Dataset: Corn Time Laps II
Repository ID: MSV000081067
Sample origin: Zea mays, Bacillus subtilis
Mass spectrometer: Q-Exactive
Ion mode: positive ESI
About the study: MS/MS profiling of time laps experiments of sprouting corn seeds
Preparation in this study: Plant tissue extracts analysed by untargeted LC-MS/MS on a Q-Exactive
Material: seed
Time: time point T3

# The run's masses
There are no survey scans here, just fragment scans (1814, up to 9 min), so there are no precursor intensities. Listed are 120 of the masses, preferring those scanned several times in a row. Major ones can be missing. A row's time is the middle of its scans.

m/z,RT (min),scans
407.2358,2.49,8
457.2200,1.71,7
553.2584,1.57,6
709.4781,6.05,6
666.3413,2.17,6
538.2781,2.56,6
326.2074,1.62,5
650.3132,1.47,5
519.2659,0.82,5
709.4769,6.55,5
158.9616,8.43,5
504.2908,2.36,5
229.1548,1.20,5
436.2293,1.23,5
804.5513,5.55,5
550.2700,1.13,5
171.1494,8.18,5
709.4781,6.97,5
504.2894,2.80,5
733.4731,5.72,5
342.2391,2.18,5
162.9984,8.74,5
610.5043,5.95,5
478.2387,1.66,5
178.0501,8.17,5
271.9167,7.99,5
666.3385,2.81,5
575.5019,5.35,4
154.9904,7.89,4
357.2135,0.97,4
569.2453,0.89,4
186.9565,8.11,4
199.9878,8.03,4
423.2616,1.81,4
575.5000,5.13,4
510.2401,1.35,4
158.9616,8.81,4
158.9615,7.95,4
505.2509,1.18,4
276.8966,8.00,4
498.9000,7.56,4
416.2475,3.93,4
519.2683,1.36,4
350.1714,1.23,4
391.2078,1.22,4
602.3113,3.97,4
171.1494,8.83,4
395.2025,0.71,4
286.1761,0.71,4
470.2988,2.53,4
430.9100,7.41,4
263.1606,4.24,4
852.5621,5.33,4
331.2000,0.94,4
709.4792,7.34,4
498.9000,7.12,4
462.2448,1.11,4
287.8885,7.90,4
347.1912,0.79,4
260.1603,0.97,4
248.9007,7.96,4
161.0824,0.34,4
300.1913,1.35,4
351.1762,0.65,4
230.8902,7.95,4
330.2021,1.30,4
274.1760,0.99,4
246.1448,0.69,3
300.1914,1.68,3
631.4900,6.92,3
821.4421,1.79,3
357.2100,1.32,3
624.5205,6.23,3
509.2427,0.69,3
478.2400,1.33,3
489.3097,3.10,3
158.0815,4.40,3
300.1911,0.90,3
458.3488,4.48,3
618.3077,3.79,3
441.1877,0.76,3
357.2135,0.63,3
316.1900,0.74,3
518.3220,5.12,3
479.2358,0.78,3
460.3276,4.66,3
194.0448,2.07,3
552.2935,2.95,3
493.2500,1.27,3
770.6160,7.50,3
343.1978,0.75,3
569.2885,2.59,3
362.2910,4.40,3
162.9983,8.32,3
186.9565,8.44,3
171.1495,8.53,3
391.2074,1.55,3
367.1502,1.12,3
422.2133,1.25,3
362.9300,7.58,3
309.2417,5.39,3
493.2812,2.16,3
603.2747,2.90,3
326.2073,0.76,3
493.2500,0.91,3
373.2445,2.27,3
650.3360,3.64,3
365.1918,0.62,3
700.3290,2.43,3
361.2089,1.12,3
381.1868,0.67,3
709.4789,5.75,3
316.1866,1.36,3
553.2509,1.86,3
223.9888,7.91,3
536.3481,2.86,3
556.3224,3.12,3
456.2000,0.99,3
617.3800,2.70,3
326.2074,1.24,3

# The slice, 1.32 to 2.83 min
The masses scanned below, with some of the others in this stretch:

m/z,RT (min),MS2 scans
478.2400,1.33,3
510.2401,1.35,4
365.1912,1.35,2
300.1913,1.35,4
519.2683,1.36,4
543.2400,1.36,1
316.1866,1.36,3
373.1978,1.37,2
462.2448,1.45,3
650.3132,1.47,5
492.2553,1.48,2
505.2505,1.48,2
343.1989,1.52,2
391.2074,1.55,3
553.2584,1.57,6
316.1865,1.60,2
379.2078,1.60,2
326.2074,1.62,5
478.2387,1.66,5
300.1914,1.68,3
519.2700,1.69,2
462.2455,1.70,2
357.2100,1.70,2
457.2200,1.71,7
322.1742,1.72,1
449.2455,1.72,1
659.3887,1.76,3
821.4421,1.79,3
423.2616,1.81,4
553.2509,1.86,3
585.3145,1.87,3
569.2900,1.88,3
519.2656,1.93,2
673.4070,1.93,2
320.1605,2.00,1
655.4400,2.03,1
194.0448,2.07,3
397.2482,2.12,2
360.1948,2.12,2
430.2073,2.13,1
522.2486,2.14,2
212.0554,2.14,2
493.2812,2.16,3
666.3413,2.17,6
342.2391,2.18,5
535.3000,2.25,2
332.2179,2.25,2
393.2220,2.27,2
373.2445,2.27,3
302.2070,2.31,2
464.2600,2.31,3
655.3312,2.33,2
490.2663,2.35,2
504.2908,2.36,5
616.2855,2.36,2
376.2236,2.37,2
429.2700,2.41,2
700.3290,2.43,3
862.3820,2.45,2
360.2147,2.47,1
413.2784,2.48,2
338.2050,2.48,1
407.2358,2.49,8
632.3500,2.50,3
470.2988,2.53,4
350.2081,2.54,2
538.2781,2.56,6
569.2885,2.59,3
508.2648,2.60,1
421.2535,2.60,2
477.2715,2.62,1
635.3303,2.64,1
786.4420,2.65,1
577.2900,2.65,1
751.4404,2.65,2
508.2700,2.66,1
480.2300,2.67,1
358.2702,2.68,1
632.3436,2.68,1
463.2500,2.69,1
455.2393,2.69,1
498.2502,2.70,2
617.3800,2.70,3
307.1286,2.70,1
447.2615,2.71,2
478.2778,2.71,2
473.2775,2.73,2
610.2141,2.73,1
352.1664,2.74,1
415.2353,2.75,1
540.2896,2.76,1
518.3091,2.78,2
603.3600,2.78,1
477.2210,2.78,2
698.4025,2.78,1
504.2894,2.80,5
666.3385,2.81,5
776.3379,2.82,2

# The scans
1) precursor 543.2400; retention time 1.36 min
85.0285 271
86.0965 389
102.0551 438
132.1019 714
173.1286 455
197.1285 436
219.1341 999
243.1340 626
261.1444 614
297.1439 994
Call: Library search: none. Candidate ion formulas, none certain: C21H39N2O14+, score 0.16. Mass differences fit C12H20O10 to 219.1341. Low-mass fragments fit 102.0551 C4H8NO2+, 86.0965 C5H12N+, 85.0285 C4H5O2+. Commonly read as 86.0965 (leucine or isoleucine immonium), though other structures fit.

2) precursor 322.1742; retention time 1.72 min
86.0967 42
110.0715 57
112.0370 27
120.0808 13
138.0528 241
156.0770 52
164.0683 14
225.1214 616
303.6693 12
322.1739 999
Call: Likely formula C14H25N3O4 ([M+Na]+, ion C14H25N3NaO4+). Confidence 0.97.
Peak assignments:
  m/z 86.0967 C5H12N+
  m/z 110.0715 C5H8N3+
  m/z 112.0370 C3H7NNaO2+
  m/z 138.0528 C5H9NNaO2+
  m/z 156.0770 C6H10N3O2+
  m/z 225.1214 C9H18N2NaO3+ (C5H7NO lost)
  m/z 322.1739 precursor
Possible structures for C14H25N3O4 [M+Na]+ (probability):
  Ala-Leu-Pro, CC(C)CC(NC(=O)C(C)N)C(=O)N1CCCC1C(=O)O 0.07
  Ala-Ile-Pro, CCC(C)C(NC(=O)C(C)N)C(=O)N1CCCC1C(=O)O 0.05
  none of these 0.88

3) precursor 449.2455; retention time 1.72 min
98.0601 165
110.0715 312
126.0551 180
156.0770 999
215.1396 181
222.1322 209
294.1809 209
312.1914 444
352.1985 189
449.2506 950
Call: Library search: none. No confident formula.

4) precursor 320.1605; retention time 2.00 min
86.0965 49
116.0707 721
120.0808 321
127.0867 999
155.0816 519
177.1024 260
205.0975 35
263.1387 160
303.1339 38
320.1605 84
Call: The ion is C16H22N3O4+. Possibly formed in the source. Confidence 1.00.
Peak assignments:
  m/z 86.0965 C5H12N+
  m/z 116.0707 C5H10NO2+
  m/z 120.0808 C8H10N+
  m/z 127.0867 C6H11N2O+
  m/z 155.0816 C7H11N2O2+
  m/z 177.1024 C10H13N2O+
  m/z 263.1387 C14H19N2O3+ (C2H3NO lost)
  m/z 320.1605 precursor

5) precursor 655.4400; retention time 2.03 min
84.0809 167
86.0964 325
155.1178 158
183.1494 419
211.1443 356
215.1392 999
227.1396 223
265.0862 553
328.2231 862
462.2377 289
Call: Ion formula probably C32H59N6O8+. This ion alone may not settle the call. Confidence 0.63.
Peak assignments:
  m/z 84.0809 C5H10N+
  m/z 86.0964 C5H12N+
  m/z 155.1178 C8H15N2O+
  m/z 183.1494 C10H19N2O+
  m/z 211.1443 C11H19N2O2+
  m/z 215.1392 C10H19N2O3+
  m/z 227.1396 C11H19N2O3+
  m/z 265.0862 C17H13O3+
  m/z 328.2231 C16H30N3O4+

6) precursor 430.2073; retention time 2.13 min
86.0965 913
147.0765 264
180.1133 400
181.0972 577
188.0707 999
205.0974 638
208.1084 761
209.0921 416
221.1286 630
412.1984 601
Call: Likely formula C21H27N5O5 ([M+H]+, ion C21H28N5O5+). Confidence 1.00. Class: Carboxylic acids and derivatives.
Peak assignments:
  m/z 86.0965 C5H12N+
  m/z 147.0765 C5H11N2O3+
  m/z 180.1133 C9H14N3O+
  m/z 181.0972 C9H13N2O2+
  m/z 188.0707 C11H10NO2+
  m/z 205.0974 C11H13N2O2+
  m/z 208.1084 C10H14N3O2+
  m/z 209.0921 C10H13N2O3+
  m/z 221.1286 C12H17N2O2+
  m/z 412.1984 C21H26N5O4+ (H2O lost)
Possible structures for C21H27N5O5 [M+H]+ (probability):
  NC(=O)CCC(N)C(=O)N1CCCC1C(=O)NC(Cc1c[nH]c2ccccc12)C(=O)O 0.49
  none of these 0.51

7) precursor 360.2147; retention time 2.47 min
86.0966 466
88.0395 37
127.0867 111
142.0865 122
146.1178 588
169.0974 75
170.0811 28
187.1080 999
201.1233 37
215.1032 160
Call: Likely formula C16H29N3O6 ([M+H]+, ion C16H30N3O6+). Confidence 0.97. Class: Polypeptides.
Peak assignments:
  m/z 86.0966 C5H12N+
  m/z 127.0867 C6H11N2O+
  m/z 142.0865 C7H12NO2+
  m/z 146.1178 C7H16NO2+
  m/z 169.0974 C8H13N2O2+
  m/z 187.1080 C8H15N2O3+
  m/z 215.1032 C9H15N2O4+

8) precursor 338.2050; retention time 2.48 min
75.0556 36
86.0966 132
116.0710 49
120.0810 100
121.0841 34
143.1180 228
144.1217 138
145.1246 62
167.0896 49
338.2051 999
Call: Likely formula C15H29N3O4 ([M+Na]+, ion C15H29N3NaO4+). This ion alone may not settle the call. Confidence 0.92.
Peak assignments:
  m/z 75.0556 C2H7N2O+
  m/z 86.0966 C5H12N+
  m/z 116.0710 C5H10NO2+
  m/z 120.0810 C8H10N+
  m/z 143.1180 C7H15N2O+
  m/z 338.2051 precursor

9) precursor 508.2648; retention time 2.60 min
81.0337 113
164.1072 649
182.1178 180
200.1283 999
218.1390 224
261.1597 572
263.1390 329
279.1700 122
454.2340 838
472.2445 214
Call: Ion formula probably C25H38N3O8+. This spectrum alone may not be enough to confirm it. Confidence 0.51.
Peak assignments:
  m/z 81.0337 C5H5O+
  m/z 164.1072 C10H14NO+
  m/z 182.1178 C10H16NO2+
  m/z 200.1283 C10H18NO3+
  m/z 218.1390 C10H20NO4+
  m/z 261.1597 C15H21N2O2+
  m/z 263.1390 C14H19N2O3+
  m/z 279.1700 C15H23N2O3+
  m/z 454.2340 C25H32N3O5+ (3 H2O lost)
  m/z 472.2445 C25H34N3O6+ (2 H2O lost)

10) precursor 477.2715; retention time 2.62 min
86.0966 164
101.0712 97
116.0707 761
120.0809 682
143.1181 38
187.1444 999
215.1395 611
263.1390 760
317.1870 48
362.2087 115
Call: Likely formula C24H36N4O6 ([M+H]+, ion C24H37N4O6+). Confidence 0.96. Class: Polypeptides.
Peak assignments:
  m/z 86.0966 C5H12N+
  m/z 101.0712 C4H9N2O+
  m/z 116.0707 C5H10NO2+
  m/z 120.0809 C8H10N+
  m/z 187.1444 C9H19N2O2+
  m/z 215.1395 C10H19N2O3+
  m/z 263.1390 C14H19N2O3+
  m/z 317.1870 C18H25N2O3+
  m/z 362.2087 C19H28N3O4+
Possible structures for C24H36N4O6 [M+H]+ (probability):
  CCC(C)C(NC(=O)C(N)C(C)O)C(=O)NC(Cc1ccccc1)C(=O)N1CCCC1C(=O)O (in silico) 0.13
  CC(C)CC(NC(=O)C(N)C(C)O)C(=O)NC(Cc1ccccc1)C(=O)N1CCCC1C(=O)O (in silico) 0.08
  none of these 0.79

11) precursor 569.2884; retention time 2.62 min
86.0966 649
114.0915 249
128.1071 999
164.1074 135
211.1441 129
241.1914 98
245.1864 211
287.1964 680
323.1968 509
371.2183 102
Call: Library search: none. No confident formula. Low-mass fragments fit 164.1074 C10H14NO+, 86.0966 C5H12N+. Commonly read as 86.0966 (leucine or isoleucine immonium), though other structures fit.

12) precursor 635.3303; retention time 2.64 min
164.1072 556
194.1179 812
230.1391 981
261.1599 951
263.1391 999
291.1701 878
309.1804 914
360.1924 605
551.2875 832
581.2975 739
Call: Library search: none. No confident formula. Mass differences fit 3 H2O to 581.2975.

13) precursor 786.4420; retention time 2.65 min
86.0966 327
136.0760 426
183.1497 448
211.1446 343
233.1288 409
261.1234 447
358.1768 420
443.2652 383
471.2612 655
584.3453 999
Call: Ion formula probably C39H60N7O10+. Confidence 0.58.
Peak assignments:
  m/z 86.0966 C5H12N+
  m/z 136.0760 C8H10NO+
  m/z 183.1497 C10H19N2O+
  m/z 211.1446 C11H19N2O2+
  m/z 233.1288 C13H17N2O2+
  m/z 261.1234 C14H17N2O3+

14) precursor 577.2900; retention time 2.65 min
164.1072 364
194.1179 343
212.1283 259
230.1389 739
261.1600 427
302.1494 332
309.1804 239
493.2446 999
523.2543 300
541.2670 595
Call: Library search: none. No confident formula. Mass differences fit 2 H2O to 541.2670.

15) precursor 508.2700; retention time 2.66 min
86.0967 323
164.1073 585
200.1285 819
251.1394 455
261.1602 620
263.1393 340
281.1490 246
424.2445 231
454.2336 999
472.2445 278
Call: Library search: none. No confident formula. Low-mass fragments fit 164.1073 C10H14NO+, 86.0967 C5H12N+. Commonly read as 86.0967 (leucine or isoleucine immonium), though other structures fit.

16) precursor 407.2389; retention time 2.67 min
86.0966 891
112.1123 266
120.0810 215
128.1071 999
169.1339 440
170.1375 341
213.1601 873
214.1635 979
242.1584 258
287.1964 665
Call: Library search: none. No confident formula. Low-mass fragments fit 120.0810 C8H10N+, 112.1123 C7H14N+, 86.0966 C5H12N+. Commonly read as 120.0810 (phenylalanine immonium), 86.0966 (leucine or isoleucine immonium), though other structures fit.

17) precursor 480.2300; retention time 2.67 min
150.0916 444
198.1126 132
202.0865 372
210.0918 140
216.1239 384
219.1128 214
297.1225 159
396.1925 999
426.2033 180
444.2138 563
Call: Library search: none. No confident formula.

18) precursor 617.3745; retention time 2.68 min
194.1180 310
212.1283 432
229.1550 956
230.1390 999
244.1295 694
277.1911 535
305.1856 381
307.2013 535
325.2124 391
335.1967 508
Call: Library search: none. No confident formula.

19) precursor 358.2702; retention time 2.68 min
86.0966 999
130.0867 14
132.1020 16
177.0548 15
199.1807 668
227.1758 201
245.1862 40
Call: Likely formula C18H35N3O4 ([M+H]+, ion C18H36N3O4+). Confidence 0.99.
Peak assignments:
  m/z 86.0966 C5H12N+
  m/z 199.1807 C11H23N2O+
  m/z 227.1758 C12H23N2O2+
  m/z 245.1862 C12H25N2O3+
Possible structures for C18H35N3O4 [M+H]+ (probability):
  Leu-leu-leu, CC(C)CC(N)C(=O)NC(CC(C)C)C(=O)NC(CC(C)C)C(=O)O 0.15
  Ile-Ile-Ile, CCC(C)C(N)C(=O)NC(C(=O)NC(C(=O)O)C(C)CC)C(C)CC 0.04
  none of these 0.81

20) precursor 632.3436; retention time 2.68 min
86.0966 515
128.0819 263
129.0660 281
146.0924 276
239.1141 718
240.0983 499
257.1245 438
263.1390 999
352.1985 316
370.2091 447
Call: Likely formula C30H45N7O8 ([M+H]+, ion C30H46N7O8+). Confidence 0.83. Class: Polypeptides.
Peak assignments:
  m/z 86.0966 C5H12N+
  m/z 128.0819 C5H10N3O+
  m/z 129.0660 C5H9N2O2+
  m/z 146.0924 C5H12N3O2+
  m/z 263.1390 C14H19N2O3+
  m/z 370.2091 C16H28N5O5+

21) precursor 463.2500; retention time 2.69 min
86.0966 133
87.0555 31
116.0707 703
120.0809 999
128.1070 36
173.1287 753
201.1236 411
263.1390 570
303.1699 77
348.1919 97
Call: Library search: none. No confident formula. Low-mass fragments fit 120.0809 C8H10N+, 116.0707 C5H10NO2+, 86.0966 C5H12N+. Commonly read as 120.0809 (phenylalanine immonium), though other structures fit.

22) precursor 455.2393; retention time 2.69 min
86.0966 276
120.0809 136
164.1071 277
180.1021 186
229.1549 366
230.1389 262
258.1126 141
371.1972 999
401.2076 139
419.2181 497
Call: Likely formula C22H34N2O8 ([M+H]+, ion C22H35N2O8+). Confidence 0.81. Class: Carboxylic acids and derivatives.
Peak assignments:
  m/z 86.0966 C5H12N+
  m/z 120.0809 C8H10N+
  m/z 164.1071 C10H14NO+
  m/z 180.1021 C10H14NO2+
  m/z 229.1549 C11H21N2O3+
  m/z 230.1389 C11H20NO4+
  m/z 371.1972 C21H27N2O4+
  m/z 401.2076 C22H29N2O5+ (3 H2O lost)
  m/z 419.2181 C22H31N2O6+ (2 H2O lost)
Possible structures for C22H34N2O8 [M+H]+ (probability):
  COC(=O)C(Cc1ccccc1)NC(=O)C(CC(C)C)NCC(=O)C(O)C(O)C(O)CO (in silico) 0.11
  none of these 0.89

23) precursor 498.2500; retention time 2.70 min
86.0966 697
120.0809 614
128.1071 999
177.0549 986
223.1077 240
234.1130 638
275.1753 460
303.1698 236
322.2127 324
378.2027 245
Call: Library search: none. No confident formula. Low-mass fragments fit 120.0809 C8H10N+, 86.0966 C5H12N+. Commonly read as 120.0809 (phenylalanine immonium), 86.0966 (leucine or isoleucine immonium), though other structures fit.

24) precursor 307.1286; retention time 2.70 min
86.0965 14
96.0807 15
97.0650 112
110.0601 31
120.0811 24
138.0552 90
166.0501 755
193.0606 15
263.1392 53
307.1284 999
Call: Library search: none. Candidate ion formulas, none certain: C15H19N2O5+, score 0.81. The first would be C15H18N2O5 as [M+H]+. Under C15H19N2O5+: fragment formulas: 263.1392 C14H19N2O3+, 166.0501 C8H8NO3+, 138.0552 C7H8NO2+, 110.0601 C6H8NO+, 97.0650 C6H9O+.

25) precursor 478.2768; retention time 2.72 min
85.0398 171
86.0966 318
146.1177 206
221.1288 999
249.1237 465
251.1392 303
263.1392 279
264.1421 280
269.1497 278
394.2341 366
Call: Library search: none. No confident formula. Low-mass fragments fit 86.0966 C5H12N+, 85.0398 C3H5N2O+. Commonly read as 86.0966 (leucine or isoleucine immonium), though other structures fit.

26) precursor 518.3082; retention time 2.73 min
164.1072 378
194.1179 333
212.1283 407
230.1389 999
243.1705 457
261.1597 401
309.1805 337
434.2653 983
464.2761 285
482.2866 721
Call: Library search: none. No confident formula. Mass differences fit 2 H2O to 482.2866, 3 H2O to 464.2761.

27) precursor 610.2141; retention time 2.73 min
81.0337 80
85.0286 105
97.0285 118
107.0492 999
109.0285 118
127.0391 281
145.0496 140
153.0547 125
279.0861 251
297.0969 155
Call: Ion formula probably C28H36NO14+. Confidence 0.70.
Peak assignments:
  m/z 81.0337 C5H5O+
  m/z 85.0286 C4H5O2+
  m/z 97.0285 C5H5O2+
  m/z 107.0492 C7H7O+
  m/z 109.0285 C6H5O2+
  m/z 127.0391 C6H7O3+
  m/z 145.0496 C6H9O4+
  m/z 153.0547 C8H9O3+
  m/z 279.0861 C14H15O6+
  m/z 297.0969 C14H17O7+

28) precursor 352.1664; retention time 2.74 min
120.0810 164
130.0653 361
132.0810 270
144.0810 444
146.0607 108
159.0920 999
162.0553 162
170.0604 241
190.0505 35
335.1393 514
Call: [M+H]+ of Trp-Phe (C20H21N3O3); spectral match. NC(Cc1c[nH]c2ccccc12)C(=O)NC(Cc1ccccc1)C(=O)O Isomers are not excluded. (Carboxylic acids and derivatives).
Peak assignments:
  m/z 120.0810 C8H10N+ phenylalanine immonium
  m/z 130.0653 C9H8N+ indolylmethyl (quinolinium)
  m/z 132.0810 C9H10N+ from *Cc1c[nH]c2ccccc12
  m/z 144.0810 C10H10N+
  m/z 146.0607 C9H8NO+
  m/z 159.0920 C10H11N2+ tryptophan immonium
  m/z 170.0604 C11H8NO+
  m/z 335.1393 C20H19N2O3+ (NH3 lost)

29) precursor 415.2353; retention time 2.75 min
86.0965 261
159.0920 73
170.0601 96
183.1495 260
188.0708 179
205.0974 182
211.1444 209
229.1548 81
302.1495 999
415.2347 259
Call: [M+H]+ of C22H30N4O4; a weak lead is CC(C)CC(N)C(=O)N1CCCC1C(=O)NC(Cc1c[nH]c2ccccc12)C(=O)O or something close to it. Confidence 0.52. Class: Carboxylic acids and derivatives.
Peak assignments:
  m/z 86.0965 C5H12N+
  m/z 159.0920 C10H11N2+
  m/z 170.0601 C11H8NO+
  m/z 183.1495 C10H19N2O+
  m/z 188.0708 C11H10NO2+
  m/z 205.0974 C11H13N2O2+
  m/z 211.1444 C11H19N2O2+
  m/z 229.1548 C11H21N2O3+
  m/z 302.1495 C16H20N3O3+
  m/z 415.2347 precursor
Possible structures for C22H30N4O4 [M+H]+ (probability):
  CC(C)CC(N)C(=O)N1CCCC1C(=O)NC(Cc1c[nH]c2ccccc12)C(=O)O 0.17
  none of these 0.83

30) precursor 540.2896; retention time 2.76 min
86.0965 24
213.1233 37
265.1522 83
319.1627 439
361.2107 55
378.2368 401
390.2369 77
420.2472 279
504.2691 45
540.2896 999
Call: Ion formula probably C24H43N3NaO9+. Confidence 0.51.
Peak assignments:
  m/z 86.0965 C5H12N+
  m/z 213.1233 C10H17N2O3+
  m/z 265.1522 C12H22N2NaO3+
  m/z 319.1627 C15H24N2NaO4+
  m/z 361.2107 C18H30N2NaO4+
  m/z 378.2368 C18H33N3NaO4+
  m/z 540.2896 precursor

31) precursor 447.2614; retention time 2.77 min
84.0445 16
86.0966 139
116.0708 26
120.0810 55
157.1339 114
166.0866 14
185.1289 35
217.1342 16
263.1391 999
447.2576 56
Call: Likely formula C23H34N4O5 ([M+H]+, ion C23H35N4O5+). A better scan would help confirm this. Confidence 0.72.
Peak assignments:
  m/z 86.0966 C5H12N+
  m/z 120.0810 C8H10N+
  m/z 157.1339 C8H17N2O+
  m/z 263.1391 C14H19N2O3+
  m/z 447.2576 precursor

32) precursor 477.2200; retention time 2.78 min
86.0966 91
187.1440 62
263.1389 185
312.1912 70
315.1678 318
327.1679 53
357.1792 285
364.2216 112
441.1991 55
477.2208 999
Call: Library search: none. Candidate ion formulas, none certain: C19H33N4O10+, score 0.09. Mass differences fit 2 H2O to 441.1991, C6H10O5 to 315.1678. Low-mass fragments fit 86.0966 C5H12N+. Commonly read as 86.0966 (leucine or isoleucine immonium), though other structures fit.

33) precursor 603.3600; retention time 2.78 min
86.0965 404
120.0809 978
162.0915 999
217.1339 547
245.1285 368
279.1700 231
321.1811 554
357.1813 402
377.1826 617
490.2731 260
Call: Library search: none. No confident formula. Low-mass fragments fit 120.0809 C8H10N+, 86.0965 C5H12N+. Commonly read as 120.0809 (phenylalanine immonium), 86.0965 (leucine or isoleucine immonium), though other structures fit.

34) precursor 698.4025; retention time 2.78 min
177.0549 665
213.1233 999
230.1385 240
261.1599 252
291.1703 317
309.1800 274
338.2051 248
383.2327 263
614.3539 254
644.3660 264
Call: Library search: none. No confident formula.

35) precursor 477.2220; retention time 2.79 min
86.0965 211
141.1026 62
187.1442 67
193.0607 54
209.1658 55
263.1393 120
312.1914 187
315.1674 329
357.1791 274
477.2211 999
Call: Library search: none. No confident formula. Low-mass fragments fit 141.1026 C7H13N2O+, 86.0965 C5H12N+. Commonly read as 86.0965 (leucine or isoleucine immonium), though other structures fit.

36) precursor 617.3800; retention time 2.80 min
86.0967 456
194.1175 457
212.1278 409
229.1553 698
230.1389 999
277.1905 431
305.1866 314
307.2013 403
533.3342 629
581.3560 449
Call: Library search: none. Candidate ion formulas, none certain: C34H53N2O8+, score 0.34. Low-mass fragments fit 86.0967 C5H12N+. Commonly read as 86.0967 (leucine or isoleucine immonium), though other structures fit.

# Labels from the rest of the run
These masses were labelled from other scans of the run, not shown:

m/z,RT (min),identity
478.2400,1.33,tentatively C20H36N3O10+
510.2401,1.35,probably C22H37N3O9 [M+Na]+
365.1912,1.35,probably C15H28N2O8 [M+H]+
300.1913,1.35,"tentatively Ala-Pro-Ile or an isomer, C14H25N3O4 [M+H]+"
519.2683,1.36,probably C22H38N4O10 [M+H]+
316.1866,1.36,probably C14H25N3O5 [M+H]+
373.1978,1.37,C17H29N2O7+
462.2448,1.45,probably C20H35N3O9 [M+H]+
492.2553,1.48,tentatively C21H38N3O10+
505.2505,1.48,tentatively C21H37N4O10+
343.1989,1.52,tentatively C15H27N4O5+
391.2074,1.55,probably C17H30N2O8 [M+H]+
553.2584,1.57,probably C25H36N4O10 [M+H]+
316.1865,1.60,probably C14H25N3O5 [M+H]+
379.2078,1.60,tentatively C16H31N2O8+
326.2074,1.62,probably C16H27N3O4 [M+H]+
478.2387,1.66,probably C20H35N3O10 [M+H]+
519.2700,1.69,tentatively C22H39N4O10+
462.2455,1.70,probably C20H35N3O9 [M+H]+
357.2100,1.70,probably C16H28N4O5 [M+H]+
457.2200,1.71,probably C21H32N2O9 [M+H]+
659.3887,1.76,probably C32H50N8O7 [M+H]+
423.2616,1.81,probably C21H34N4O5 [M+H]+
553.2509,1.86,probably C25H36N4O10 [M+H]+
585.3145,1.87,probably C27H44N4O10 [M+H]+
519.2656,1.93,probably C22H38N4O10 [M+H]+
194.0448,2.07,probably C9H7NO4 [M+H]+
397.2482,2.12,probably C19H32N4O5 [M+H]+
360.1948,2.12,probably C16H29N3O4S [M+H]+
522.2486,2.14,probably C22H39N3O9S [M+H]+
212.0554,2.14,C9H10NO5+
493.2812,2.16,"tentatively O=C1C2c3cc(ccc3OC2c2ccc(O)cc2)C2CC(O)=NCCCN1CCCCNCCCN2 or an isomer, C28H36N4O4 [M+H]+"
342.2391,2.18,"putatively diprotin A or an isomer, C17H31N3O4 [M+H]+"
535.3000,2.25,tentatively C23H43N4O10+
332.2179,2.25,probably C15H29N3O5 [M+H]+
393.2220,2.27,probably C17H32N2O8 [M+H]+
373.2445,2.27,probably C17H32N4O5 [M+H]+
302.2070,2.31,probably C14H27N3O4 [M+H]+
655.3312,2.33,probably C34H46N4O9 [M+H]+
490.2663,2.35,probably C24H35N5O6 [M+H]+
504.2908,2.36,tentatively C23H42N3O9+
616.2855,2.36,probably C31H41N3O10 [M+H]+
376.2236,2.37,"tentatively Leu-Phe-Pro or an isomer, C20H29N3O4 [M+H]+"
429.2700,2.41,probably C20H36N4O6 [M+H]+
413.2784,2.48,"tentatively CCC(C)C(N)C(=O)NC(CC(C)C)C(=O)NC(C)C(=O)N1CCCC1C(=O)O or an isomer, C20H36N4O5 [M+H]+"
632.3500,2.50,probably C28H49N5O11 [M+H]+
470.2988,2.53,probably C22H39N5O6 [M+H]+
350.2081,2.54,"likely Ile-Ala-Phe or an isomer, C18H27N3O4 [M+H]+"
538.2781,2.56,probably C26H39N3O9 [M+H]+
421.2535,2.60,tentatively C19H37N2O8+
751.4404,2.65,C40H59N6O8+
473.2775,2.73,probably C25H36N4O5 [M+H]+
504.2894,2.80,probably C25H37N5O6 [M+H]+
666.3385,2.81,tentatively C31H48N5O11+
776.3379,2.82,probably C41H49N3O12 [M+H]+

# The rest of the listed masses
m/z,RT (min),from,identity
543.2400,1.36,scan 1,no label
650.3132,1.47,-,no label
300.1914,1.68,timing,probably [M+H]+ of the molecule that gives 322.1742 (C14H25N3O4)
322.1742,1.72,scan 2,probably C14H25N3O4 [M+Na]+
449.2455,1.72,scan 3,no label
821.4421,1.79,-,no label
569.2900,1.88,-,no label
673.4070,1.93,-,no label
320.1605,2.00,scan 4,C16H22N3O4+
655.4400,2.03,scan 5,tentatively C32H59N6O8+
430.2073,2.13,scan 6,probably C21H27N5O5 [M+H]+
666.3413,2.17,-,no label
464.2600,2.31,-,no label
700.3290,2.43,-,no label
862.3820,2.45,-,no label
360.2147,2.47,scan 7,probably C16H29N3O6 [M+H]+
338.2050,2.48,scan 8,probably C15H29N3O4 [M+Na]+
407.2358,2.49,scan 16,no label
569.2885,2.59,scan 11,no label
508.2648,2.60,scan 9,tentatively C25H38N3O8+
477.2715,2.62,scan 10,probably C24H36N4O6 [M+H]+
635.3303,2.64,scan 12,no label
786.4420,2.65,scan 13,tentatively C39H60N7O10+
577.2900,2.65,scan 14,no label
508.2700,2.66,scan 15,no label
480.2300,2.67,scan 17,no label
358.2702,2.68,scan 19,probably C18H35N3O4 [M+H]+
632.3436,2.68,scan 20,probably C30H45N7O8 [M+H]+
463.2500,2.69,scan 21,no label
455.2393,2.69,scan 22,probably C22H34N2O8 [M+H]+
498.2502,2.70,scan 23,no label
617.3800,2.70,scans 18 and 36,no label
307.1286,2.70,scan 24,no label
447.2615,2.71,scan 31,probably C23H34N4O5 [M+H]+
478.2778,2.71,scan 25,no label
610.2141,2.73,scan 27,tentatively C28H36NO14+
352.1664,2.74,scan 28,"putatively Trp-Phe, C20H21N3O3 [M+H]+"
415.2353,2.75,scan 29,"tentatively CC(C)CC(N)C(=O)N1CCCC1C(=O)NC(Cc1c[nH]c2ccccc12)C(=O)O or an isomer, C22H30N4O4 [M+H]+"
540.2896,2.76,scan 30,tentatively C24H43N3NaO9+
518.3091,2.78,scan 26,no label
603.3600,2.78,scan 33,no label
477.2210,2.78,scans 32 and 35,no label
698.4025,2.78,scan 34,no label

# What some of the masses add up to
- At 1.72 min, 2 masses probably come from one molecule, C14H25N3O4: 322.1742 [M+Na]+ and 300.1914 [M+H]+.